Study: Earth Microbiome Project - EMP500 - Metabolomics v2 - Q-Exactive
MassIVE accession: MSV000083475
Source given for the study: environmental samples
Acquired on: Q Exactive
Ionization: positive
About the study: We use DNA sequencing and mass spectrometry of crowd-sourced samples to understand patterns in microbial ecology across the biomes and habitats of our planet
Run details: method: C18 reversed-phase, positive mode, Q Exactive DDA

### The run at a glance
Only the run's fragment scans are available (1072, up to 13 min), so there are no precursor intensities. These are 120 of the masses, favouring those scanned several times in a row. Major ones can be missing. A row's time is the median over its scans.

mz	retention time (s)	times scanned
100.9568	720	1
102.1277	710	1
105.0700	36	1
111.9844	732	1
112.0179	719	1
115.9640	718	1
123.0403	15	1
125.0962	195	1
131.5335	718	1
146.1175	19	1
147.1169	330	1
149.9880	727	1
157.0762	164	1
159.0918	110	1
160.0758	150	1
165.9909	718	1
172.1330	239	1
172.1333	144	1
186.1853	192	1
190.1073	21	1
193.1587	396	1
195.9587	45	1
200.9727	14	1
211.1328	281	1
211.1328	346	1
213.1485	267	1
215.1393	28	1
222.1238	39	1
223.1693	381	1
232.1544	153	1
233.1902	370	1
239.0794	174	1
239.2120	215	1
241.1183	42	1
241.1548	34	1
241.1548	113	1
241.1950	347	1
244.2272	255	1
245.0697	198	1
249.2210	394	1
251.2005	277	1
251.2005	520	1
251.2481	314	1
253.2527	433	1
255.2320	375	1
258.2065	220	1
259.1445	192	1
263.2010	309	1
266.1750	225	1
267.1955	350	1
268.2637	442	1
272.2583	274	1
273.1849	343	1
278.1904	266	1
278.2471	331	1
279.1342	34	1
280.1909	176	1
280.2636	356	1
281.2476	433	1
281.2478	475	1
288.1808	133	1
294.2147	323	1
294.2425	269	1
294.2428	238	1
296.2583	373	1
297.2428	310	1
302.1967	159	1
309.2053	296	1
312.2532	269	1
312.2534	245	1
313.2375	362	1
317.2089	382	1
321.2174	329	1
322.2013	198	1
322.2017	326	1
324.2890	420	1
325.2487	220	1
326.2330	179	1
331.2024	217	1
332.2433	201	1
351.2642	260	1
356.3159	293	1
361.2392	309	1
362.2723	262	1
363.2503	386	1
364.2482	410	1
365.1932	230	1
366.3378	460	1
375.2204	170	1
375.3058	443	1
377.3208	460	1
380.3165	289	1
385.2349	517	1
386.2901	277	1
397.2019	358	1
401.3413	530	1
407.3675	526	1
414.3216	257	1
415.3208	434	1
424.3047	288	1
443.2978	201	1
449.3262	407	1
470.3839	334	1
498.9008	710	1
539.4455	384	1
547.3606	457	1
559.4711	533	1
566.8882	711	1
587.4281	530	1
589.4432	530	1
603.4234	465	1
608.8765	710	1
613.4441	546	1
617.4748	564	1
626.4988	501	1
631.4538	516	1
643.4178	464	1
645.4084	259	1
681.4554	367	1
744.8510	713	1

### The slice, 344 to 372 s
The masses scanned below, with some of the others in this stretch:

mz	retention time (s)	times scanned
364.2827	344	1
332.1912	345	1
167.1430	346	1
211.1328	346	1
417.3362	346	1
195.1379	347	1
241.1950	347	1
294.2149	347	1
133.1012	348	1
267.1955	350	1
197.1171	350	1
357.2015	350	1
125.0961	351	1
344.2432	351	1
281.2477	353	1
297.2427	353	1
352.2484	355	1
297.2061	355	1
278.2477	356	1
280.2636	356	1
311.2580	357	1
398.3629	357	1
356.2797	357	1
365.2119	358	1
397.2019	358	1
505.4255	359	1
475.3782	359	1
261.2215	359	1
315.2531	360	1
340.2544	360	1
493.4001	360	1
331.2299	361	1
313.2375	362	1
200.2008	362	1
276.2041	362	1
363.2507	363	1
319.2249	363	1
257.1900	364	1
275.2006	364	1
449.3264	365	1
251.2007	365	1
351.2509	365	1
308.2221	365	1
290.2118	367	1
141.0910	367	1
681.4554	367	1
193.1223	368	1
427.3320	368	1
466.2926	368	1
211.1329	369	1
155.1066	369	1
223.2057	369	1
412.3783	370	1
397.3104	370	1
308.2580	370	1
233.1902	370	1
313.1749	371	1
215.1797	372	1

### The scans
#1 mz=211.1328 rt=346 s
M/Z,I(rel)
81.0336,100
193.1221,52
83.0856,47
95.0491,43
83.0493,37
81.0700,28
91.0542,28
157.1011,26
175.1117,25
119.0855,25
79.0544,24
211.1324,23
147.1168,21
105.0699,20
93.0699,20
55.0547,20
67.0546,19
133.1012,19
Composition C12H19O3+; not identified further. Confidence 1.00.
Assigned peaks: 211.1324 C12H19O3+ (precursor); 193.1221 C12H17O2+ loss of H2O; 175.1117 C12H15O+ loss of 2 H2O; 157.1011 C12H13+ loss of 3 H2O; 147.1168 C11H15+ loss of CH2O2 + H2O; 133.1012 C10H13+ loss of C2H6O3; 119.0855 C9H11+ loss of C3H8O3; 105.0699 C8H9+; 95.0491 C6H7O+; 93.0699 C7H9+; 91.0542 C7H7+; 83.0856 C6H11+; 83.0493 C5H7O+; 81.0700 C6H9+; 81.0336 C5H5O+; 79.0544 C6H7+; 67.0546 C5H7+; 55.0547 C4H7+

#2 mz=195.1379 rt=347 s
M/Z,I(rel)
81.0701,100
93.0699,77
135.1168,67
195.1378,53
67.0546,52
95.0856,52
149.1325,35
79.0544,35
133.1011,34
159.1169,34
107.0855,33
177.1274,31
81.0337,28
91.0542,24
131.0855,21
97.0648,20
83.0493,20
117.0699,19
Composition C12H19O2+; not identified further. Confidence 1.00.
Assigned peaks: 195.1378 C12H19O2+ (precursor); 177.1274 C12H17O+ loss of H2O; 159.1169 C12H15+ loss of 2 H2O; 149.1325 C11H17+ loss of CH2O2; 135.1168 C10H15+ loss of C2H4O2; 133.1011 C10H13+ loss of C2H6O2; 131.0855 C10H11+; 117.0699 C9H9+; 107.0855 C8H11+ loss of C4H8O2; 97.0648 C6H9O+ loss of C6H10O; 95.0856 C7H11+; 93.0699 C7H9+; 91.0542 C7H7+; 83.0493 C5H7O+; 81.0701 C6H9+; 81.0337 C5H5O+; 79.0544 C6H7+; 67.0546 C5H7+

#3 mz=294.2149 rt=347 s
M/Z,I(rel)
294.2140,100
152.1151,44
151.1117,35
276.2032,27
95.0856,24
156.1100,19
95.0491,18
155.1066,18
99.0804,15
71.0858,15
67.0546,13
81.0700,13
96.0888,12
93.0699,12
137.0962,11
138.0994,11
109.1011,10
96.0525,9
Composition C18H29O3+; not identified further. The selected precursor is its M+1 isotope peak. Confidence 0.94.

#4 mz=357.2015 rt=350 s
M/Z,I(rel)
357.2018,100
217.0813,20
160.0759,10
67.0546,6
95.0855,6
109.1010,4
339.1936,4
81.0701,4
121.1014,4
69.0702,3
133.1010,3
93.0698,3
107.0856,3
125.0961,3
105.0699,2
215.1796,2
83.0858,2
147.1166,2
Low-mass fragments fit 147.1166 C11H15+, 133.1010 C10H13+, 125.0961 C8H13O+, 109.1010 C8H13+, 107.0856 C8H11+, 105.0699 C8H9+, 95.0855 C7H11+, 93.0698 C7H9+, 83.0858 C6H11+, 81.0701 C6H9+, 69.0702 C5H9+, 67.0546 C5H7+.

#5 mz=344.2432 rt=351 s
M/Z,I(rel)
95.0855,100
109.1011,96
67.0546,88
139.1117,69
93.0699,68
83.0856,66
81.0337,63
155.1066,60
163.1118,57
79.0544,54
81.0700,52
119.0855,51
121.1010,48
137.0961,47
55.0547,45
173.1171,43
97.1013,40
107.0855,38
Tentatively the lipid FA 18:3;O3 (C18H30O5, [M+NH4]+). Confidence 0.55.
Assigned peaks: 173.1171 C9H17O3+; 163.1118 C11H15O+; 155.1066 C9H15O2+; 139.1117 C9H15O+; 137.0961 C9H13O+; 119.0855 C9H11+; 109.1011 C8H13+; 107.0855 C8H11+; 97.1013 C7H13+; 95.0855 C7H11+; 93.0699 C7H9+; 83.0856 C6H11+; 81.0700 C6H9+; 81.0337 C5H5O+; 79.0544 C6H7+; 67.0546 C5H7+; 55.0547 C4H7+

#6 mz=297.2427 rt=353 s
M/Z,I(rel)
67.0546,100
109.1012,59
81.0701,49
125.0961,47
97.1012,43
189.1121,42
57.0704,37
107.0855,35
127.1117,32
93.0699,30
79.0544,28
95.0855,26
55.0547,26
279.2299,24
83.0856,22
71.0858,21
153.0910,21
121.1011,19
Tentatively the lipid FA 18:1;O2 (C18H34O4, [M+H-H2O]+). Confidence 0.52.
Assigned peaks: 153.0910 C9H13O2+; 127.1117 C8H15O+; 125.0961 C8H13O+; 109.1012 C8H13+; 107.0855 C8H11+; 97.1012 C7H13+; 95.0855 C7H11+; 93.0699 C7H9+; 83.0856 C6H11+; 81.0701 C6H9+; 79.0544 C6H7+; 71.0858 C5H11+; 67.0546 C5H7+; 57.0704 C4H9+; 55.0547 C4H7+

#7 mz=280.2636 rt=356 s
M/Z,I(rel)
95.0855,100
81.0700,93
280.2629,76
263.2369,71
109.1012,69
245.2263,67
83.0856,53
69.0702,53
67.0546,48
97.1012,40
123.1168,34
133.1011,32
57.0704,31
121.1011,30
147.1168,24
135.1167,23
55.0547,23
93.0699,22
Tentatively the lipid FA 18:2 amide (C18H33NO, [M+H]+). Confidence 0.66.
Assigned peaks: 280.2629 C18H34NO+ (precursor); 263.2369 C18H31O+ loss of NH3; 245.2263 C18H29+ loss of H2O + NH3; 147.1168 C11H15+; 135.1167 C10H15+; 133.1011 C10H13+; 123.1168 C9H15+; 109.1012 C8H13+; 97.1012 C7H13+; 95.0855 C7H11+; 93.0699 C7H9+; 83.0856 C6H11+; 81.0700 C6H9+; 69.0702 C5H9+; 67.0546 C5H7+; 57.0704 C4H9+; 55.0547 C4H7+

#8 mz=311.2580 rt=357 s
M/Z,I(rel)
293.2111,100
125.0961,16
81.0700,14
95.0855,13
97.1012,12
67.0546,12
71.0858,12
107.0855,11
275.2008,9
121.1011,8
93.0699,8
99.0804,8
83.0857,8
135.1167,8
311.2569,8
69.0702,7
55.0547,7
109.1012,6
Composition C19H35O3+; not identified further. Some main peaks are unassigned, so the spectrum may be mixed.

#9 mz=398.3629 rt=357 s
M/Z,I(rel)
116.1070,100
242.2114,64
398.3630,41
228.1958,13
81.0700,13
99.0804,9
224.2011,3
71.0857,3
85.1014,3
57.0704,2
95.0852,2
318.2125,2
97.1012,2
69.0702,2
Composition C24H48NO3+; not identified further. Confidence 0.95.
Assigned peaks: 398.3630 C24H48NO3+ (precursor); 242.2114 C14H28NO2+; 228.1958 C13H26NO2+; 116.1070 C6H14NO+; 99.0804 C6H11O+; 81.0700 C6H9+

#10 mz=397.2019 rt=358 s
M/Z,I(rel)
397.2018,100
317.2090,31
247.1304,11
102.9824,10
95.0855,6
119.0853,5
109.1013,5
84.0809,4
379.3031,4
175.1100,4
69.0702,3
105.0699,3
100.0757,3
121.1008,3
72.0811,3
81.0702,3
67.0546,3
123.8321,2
Low-mass fragments fit 119.0853 C9H11+, 109.1013 C8H13+, 105.0699 C8H9+, 100.0757 C5H10NO+, 95.0855 C7H11+, 84.0809 C5H10N+, 81.0702 C6H9+, 72.0811 C4H10N+, 69.0702 C5H9+, 67.0546 C5H7+.

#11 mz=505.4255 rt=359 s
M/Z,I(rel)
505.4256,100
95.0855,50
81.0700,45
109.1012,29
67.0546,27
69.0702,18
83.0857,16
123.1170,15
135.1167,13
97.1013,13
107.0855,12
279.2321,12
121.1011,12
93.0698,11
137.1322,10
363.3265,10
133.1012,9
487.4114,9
Composition C32H57O4+; not identified further. Confidence 0.98.
Assigned peaks: 505.4256 C32H57O4+ (precursor); 363.3265 C24H43O2+; 279.2321 C18H31O2+; 137.1322 C10H17+; 135.1167 C10H15+; 133.1012 C10H13+; 123.1170 C9H15+; 109.1012 C8H13+; 107.0855 C8H11+; 97.1013 C7H13+; 95.0855 C7H11+; 93.0698 C7H9+; 83.0857 C6H11+; 81.0700 C6H9+; 69.0702 C5H9+; 67.0546 C5H7+

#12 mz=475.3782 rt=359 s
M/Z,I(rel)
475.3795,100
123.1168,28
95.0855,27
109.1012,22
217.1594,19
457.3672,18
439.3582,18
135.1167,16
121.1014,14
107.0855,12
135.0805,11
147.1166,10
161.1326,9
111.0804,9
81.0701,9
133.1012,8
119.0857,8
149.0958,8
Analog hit: Panaxatriol | CC1(C)CCCC(C)(C2CCC3(C)C2C(O)CC2C4(C)CCC(O)C(C)(C)C4C(O)CC23C)O1 | [M+H]+ | delta -2.0157 | -H2. That gives C30H50O4 ([M+H]+). Treat the relationship as a lead only.
Assigned peaks: 475.3795 C30H51O4+ (precursor); 457.3672 C30H49O3+ loss of H2O; 439.3582 C30H47O2+ loss of 2 H2O; 161.1326 C12H17+; 149.0958 C10H13O+; 147.1166 C11H15+; 135.1167 C10H15+; 133.1012 C10H13+; 123.1168 C9H15+; 119.0857 C9H11+; 109.1012 C8H13+; 107.0855 C8H11+; 95.0855 C7H11+; 81.0701 C6H9+

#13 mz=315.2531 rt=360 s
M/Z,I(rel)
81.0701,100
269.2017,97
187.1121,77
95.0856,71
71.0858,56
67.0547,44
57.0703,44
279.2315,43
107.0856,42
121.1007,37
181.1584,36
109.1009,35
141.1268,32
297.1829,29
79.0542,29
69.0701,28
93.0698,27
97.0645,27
C18H35O4+; most likely C18H34O4 as [M+H]+. No structure assigned. Confidence 0.91.
Assigned peaks: 279.2315 C18H31O2+ loss of 2 H2O; 181.1584 C12H21O+; 141.1268 C9H17O+; 109.1009 C8H13+; 107.0856 C8H11+; 97.0645 C6H9O+; 95.0856 C7H11+; 93.0698 C7H9+; 81.0701 C6H9+; 79.0542 C6H7+; 71.0858 C5H11+; 69.0701 C5H9+; 67.0547 C5H7+; 57.0703 C4H9+

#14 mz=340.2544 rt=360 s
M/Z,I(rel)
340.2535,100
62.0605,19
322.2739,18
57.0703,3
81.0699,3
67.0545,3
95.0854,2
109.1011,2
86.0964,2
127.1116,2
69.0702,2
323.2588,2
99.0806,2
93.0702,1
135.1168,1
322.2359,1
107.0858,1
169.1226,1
Low-mass fragments fit 135.1168 C10H15+, 127.1116 C8H15O+, 109.1011 C8H13+, 107.0858 C8H11+, 99.0806 C6H11O+, 95.0854 C7H11+, 93.0702 C7H9+, 86.0964 C5H12N+, 81.0699 C6H9+, 69.0702 C5H9+, 67.0545 C5H7+, 57.0703 C4H9+.

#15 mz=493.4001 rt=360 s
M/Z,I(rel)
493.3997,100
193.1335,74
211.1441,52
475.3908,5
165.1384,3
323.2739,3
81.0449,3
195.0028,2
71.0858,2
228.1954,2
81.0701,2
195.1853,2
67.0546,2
Best ion formula, uncertain: C29H53N2O4+. Confidence 0.80.
Assigned peaks: 493.3997 C29H53N2O4+ (precursor); 475.3908 C29H51N2O3+ loss of H2O; 211.1441 C11H19N2O2+; 193.1335 C11H17N2O+; 165.1384 C10H17N2+

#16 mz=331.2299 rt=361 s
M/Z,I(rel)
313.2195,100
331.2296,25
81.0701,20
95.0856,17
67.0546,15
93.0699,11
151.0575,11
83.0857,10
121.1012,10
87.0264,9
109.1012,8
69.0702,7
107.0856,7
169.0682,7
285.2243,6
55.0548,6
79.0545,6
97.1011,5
Tentative formulas, best first: C18H35O3S+ 0.74. If C18H35O3S+: fragment formulas: 313.2195 C18H33O2S+, 285.2243 C17H33OS+, 169.0682 C9H13OS+, 151.0575 C9H11S+, 109.1012 C8H13+, 107.0856 C8H11+, 97.1011 C7H13+, 95.0856 C7H11+, 93.0699 C7H9+, 87.0264 C4H7S+, 83.0857 C6H11+, 81.0701 C6H9+, 79.0545 C6H7+, 69.0702 C5H9+, 67.0546 C5H7+, 55.0548 C4H7+. Neutral losses: H2O to 313.2195.

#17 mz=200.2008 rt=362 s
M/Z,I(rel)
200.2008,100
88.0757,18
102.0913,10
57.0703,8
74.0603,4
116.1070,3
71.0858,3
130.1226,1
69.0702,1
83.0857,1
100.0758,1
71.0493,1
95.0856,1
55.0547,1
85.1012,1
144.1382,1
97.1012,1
Likely Dodecanamide, CCCCCCCCCCCC(N)=O or a close isomer (C12H25NO, [M+H]+). Confidence 0.76.
Assigned peaks: 200.2008 C12H26NO+ (precursor); 130.1226 C7H16NO+ loss of C5H10; 116.1070 C6H14NO+ loss of C6H12; 102.0913 C5H12NO+ loss of C7H14; 100.0758 C5H10NO+; 88.0757 C4H10NO+; 83.0857 C6H11+; 74.0603 C3H8NO+; 71.0858 C5H11+; 71.0493 C4H7O+; 69.0702 C5H9+; 57.0703 C4H9+

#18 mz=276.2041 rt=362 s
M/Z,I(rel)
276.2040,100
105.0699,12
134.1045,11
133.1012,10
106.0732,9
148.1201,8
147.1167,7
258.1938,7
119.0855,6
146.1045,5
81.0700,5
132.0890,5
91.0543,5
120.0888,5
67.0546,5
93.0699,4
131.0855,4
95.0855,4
Composition C18H27O2+; not identified further. The selected precursor is its M+1 isotope peak. Confidence 0.91.

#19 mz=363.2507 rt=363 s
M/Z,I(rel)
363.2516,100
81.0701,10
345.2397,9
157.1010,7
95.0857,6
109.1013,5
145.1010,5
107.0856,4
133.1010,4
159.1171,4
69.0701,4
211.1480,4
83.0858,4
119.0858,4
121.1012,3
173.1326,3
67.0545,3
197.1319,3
Tentatively the lipid MG 17:2 (C20H36O4, [M+Na]+). Another ion of the same compound would help confirm this. Confidence 0.55.
Assigned peaks: 363.2516 C20H36NaO4+ (precursor); 345.2397 C20H34NaO3+ loss of H2O; 197.1319 C15H17+; 173.1326 C13H17+; 159.1171 C12H15+; 157.1010 C12H13+; 145.1010 C11H13+; 133.1010 C10H13+; 119.0858 C9H11+; 109.1013 C8H13+; 107.0856 C8H11+; 95.0857 C7H11+; 83.0858 C6H11+; 81.0701 C6H9+; 69.0701 C5H9+; 67.0545 C5H7+

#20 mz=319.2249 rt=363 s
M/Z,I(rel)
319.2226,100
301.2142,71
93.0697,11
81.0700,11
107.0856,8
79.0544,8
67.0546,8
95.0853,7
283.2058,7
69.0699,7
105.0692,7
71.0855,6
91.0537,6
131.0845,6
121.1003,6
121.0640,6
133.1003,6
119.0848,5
Neutral losses: H2O to 301.2142. Low-mass fragments fit 107.0856 C8H11+, 95.0853 C7H11+, 93.0697 C7H9+, 81.0700 C6H9+, 79.0544 C6H7+, 71.0855 C5H11+, 69.0699 C5H9+, 67.0546 C5H7+.

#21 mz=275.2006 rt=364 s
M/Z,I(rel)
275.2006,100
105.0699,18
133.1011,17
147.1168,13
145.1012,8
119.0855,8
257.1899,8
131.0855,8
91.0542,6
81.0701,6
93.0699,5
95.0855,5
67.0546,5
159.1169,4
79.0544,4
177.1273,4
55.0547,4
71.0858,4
Composition C18H27O2+; not identified further. Confidence 1.00.
Ranked candidates for C18H28O3 [M+H-H2O]+: 12% FA 18:4+1O, CCC=CCC1C(=O)C=CC1CCCCCCCC(=O)O; 3% 10-OPDA, CCC=CCC1C=CC(=O)C1CCCCCCCC(=O)O; 85% other
Assigned peaks: 275.2006 C18H27O2+ (precursor); 257.1899 C18H25O+ loss of H2O; 177.1273 C12H17O+ loss of C6H10O; 159.1169 C12H15+; 147.1168 C11H15+; 145.1012 C11H13+; 133.1011 C10H13+; 131.0855 C10H11+; 119.0855 C9H11+; 105.0699 C8H9+; 95.0855 C7H11+; 93.0699 C7H9+; 91.0542 C7H7+; 81.0701 C6H9+; 79.0544 C6H7+; 71.0858 C5H11+; 67.0546 C5H7+; 55.0547 C4H7+

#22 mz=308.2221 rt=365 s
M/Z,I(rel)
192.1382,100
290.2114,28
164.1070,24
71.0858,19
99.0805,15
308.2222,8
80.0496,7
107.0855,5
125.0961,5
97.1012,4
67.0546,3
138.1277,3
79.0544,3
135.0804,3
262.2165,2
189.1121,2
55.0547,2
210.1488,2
C18H30NO3+; most likely C18H29NO3 as [M+H]+. No structure assigned. Confidence 0.93.
Assigned peaks: 308.2222 C18H30NO3+ (precursor); 290.2114 C18H28NO2+ loss of H2O; 192.1382 C12H18NO+; 164.1070 C10H14NO+; 125.0961 C8H13O+; 107.0855 C8H11+; 99.0805 C6H11O+; 97.1012 C7H13+; 80.0496 C5H6N+; 71.0858 C5H11+

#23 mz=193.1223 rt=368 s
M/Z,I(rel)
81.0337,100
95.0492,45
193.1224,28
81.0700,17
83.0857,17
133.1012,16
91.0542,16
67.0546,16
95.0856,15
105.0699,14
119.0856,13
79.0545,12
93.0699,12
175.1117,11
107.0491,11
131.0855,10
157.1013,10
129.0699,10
Composition C12H17O2+; not identified further. Confidence 1.00.
Assigned peaks: 193.1224 C12H17O2+ (precursor); 175.1117 C12H15O+ loss of H2O; 157.1013 C12H13+ loss of 2 H2O; 133.1012 C10H13+ loss of C2H4O2; 131.0855 C10H11+ loss of C2H6O2; 129.0699 C10H9+; 119.0856 C9H11+ loss of C3H6O2; 107.0491 C7H7O+ loss of C5H10O; 105.0699 C8H9+ loss of C4H8O2; 95.0856 C7H11+ loss of C5H6O2; 95.0492 C6H7O+ loss of C6H10O; 93.0699 C7H9+; 91.0542 C7H7+; 83.0857 C6H11+; 81.0700 C6H9+; 81.0337 C5H5O+; 79.0545 C6H7+; 67.0546 C5H7+

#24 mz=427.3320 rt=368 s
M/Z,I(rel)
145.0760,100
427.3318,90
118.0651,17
Composition C27H43N2O2+; not identified further. Confidence 0.97.
Assigned peaks: 427.3318 C27H43N2O2+ (precursor); 145.0760 C9H9N2+; 118.0651 C8H8N+

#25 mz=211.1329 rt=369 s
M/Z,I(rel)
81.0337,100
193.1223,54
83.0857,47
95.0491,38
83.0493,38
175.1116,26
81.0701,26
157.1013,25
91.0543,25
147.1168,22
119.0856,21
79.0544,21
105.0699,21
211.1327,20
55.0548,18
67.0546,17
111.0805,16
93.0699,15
Composition C12H19O3+; not identified further. Confidence 1.00.
Assigned peaks: 211.1327 C12H19O3+ (precursor); 193.1223 C12H17O2+ loss of H2O; 175.1116 C12H15O+ loss of 2 H2O; 157.1013 C12H13+ loss of 3 H2O; 147.1168 C11H15+ loss of CH2O2 + H2O; 119.0856 C9H11+ loss of C3H8O3; 111.0805 C7H11O+; 105.0699 C8H9+; 95.0491 C6H7O+; 93.0699 C7H9+; 91.0543 C7H7+; 83.0857 C6H11+; 83.0493 C5H7O+; 81.0701 C6H9+; 81.0337 C5H5O+; 79.0544 C6H7+; 67.0546 C5H7+; 55.0548 C4H7+

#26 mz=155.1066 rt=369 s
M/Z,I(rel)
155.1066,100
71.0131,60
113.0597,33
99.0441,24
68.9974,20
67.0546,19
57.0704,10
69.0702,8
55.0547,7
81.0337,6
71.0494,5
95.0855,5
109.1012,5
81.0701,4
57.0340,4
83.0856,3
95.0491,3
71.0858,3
Composition C9H15O2+; not identified further. Confidence 0.99.
Assigned peaks: 155.1066 C9H15O2+ (precursor); 113.0597 C6H9O2+ loss of C3H6; 109.1012 C8H13+ loss of CH2O2; 99.0441 C5H7O2+ loss of C4H8; 95.0855 C7H11+ loss of C2H4O2; 95.0491 C6H7O+ loss of C3H8O; 83.0856 C6H11+ loss of C3H4O2; 81.0701 C6H9+ loss of C3H6O2; 81.0337 C5H5O+ loss of C4H10O; 71.0858 C5H11+ loss of C4H4O2; 71.0494 C4H7O+ loss of C5H8O; 71.0131 C3H3O2+ loss of C6H12; 69.0702 C5H9+ loss of C4H6O2; 68.9974 C3HO2+ loss of C6H14; 67.0546 C5H7+ loss of C4H8O2; 57.0704 C4H9+ loss of C5H6O2; 57.0340 C3H5O+ loss of C6H10O; 55.0547 C4H7+

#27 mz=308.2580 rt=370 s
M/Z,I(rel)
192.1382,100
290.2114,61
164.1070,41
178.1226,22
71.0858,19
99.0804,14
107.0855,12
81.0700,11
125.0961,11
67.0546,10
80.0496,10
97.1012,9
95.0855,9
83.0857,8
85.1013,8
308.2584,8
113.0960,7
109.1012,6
Best ion formula, uncertain: C19H34NO2+. Confidence 0.66.
Ranked candidates for C19H30O2 [M+NH4]+: 7% 4-Androstenediol, CC12CCC(O)C=C1CCC1C2CCC2(C)C(O)CCC12; 3% androst-5-en-3beta,17beta-diol, CC12CCC(O)CC1=CCC1C2CCC2(C)C(O)CCC12; 90% other
Assigned peaks: 308.2584 C19H34NO2+ (precursor); 192.1382 C12H18NO+; 178.1226 C11H16NO+; 164.1070 C10H14NO+; 125.0961 C8H13O+; 113.0960 C7H13O+; 109.1012 C8H13+; 107.0855 C8H11+; 99.0804 C6H11O+; 97.1012 C7H13+; 95.0855 C7H11+; 85.1013 C6H13+; 83.0857 C6H11+; 81.0700 C6H9+; 80.0496 C5H6N+; 71.0858 C5H11+; 67.0546 C5H7+

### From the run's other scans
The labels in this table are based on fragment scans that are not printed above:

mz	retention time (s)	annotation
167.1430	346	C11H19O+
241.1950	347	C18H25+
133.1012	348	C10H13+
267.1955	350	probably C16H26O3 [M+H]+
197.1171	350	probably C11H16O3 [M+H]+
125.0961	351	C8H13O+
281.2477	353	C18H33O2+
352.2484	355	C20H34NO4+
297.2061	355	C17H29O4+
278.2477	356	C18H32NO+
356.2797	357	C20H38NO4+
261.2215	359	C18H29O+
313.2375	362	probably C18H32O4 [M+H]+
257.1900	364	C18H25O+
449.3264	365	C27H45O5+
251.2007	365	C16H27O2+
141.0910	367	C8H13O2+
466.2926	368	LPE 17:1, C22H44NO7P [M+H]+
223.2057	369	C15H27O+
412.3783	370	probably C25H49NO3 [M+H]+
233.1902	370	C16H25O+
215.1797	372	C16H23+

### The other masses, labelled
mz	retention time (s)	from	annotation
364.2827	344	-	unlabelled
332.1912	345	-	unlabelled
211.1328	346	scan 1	C12H19O3+
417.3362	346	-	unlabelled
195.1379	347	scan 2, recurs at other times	C12H19O2+ (perhaps background, or a peak's tail)
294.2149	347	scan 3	perhaps an isotope peak of C18H29O3+
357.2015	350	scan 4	unlabelled
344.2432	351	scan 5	tentatively FA 18:3;O3, C18H30O5 [M+NH4]+
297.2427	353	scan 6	tentatively FA 18:1;O2, C18H34O4 [M+H-H2O]+
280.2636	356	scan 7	tentatively FA 18:2 amide, C18H33NO [M+H]+
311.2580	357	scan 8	probably C19H35O3+ (the spectrum may be mixed)
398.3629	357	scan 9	C24H48NO3+
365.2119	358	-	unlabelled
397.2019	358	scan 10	unlabelled
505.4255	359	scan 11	C32H57O4+
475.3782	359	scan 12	probably C30H50O4 [M+H]+
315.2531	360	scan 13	probably C18H34O4 [M+H]+
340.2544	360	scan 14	unlabelled
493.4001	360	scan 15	tentatively C29H53N2O4+
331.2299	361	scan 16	unlabelled
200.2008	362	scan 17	likely Dodecanamide or an isomer, C12H25NO [M+H]+, usually a lab contaminant
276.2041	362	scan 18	perhaps an isotope peak of C18H27O2+
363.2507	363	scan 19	tentatively MG 17:2, C20H36O4 [M+Na]+
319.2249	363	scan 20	unlabelled
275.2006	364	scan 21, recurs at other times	C18H27O2+ (perhaps background, or a peak's tail)
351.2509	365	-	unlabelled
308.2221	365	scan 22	probably C18H29NO3 [M+H]+
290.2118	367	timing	probably [M+H-H2O]+ of the molecule that gives 308.2221 (C18H29NO3)
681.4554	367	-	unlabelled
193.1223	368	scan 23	C12H17O2+
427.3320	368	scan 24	C27H43N2O2+
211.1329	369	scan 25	C12H19O3+
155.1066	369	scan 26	C9H15O2+
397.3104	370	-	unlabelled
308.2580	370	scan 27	tentatively C19H34NO2+
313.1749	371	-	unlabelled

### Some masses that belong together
- At 365 s, 2 masses probably come from one molecule, C18H29NO3: 308.2221 [M+H]+ and 290.2118 [M+H-H2O]+.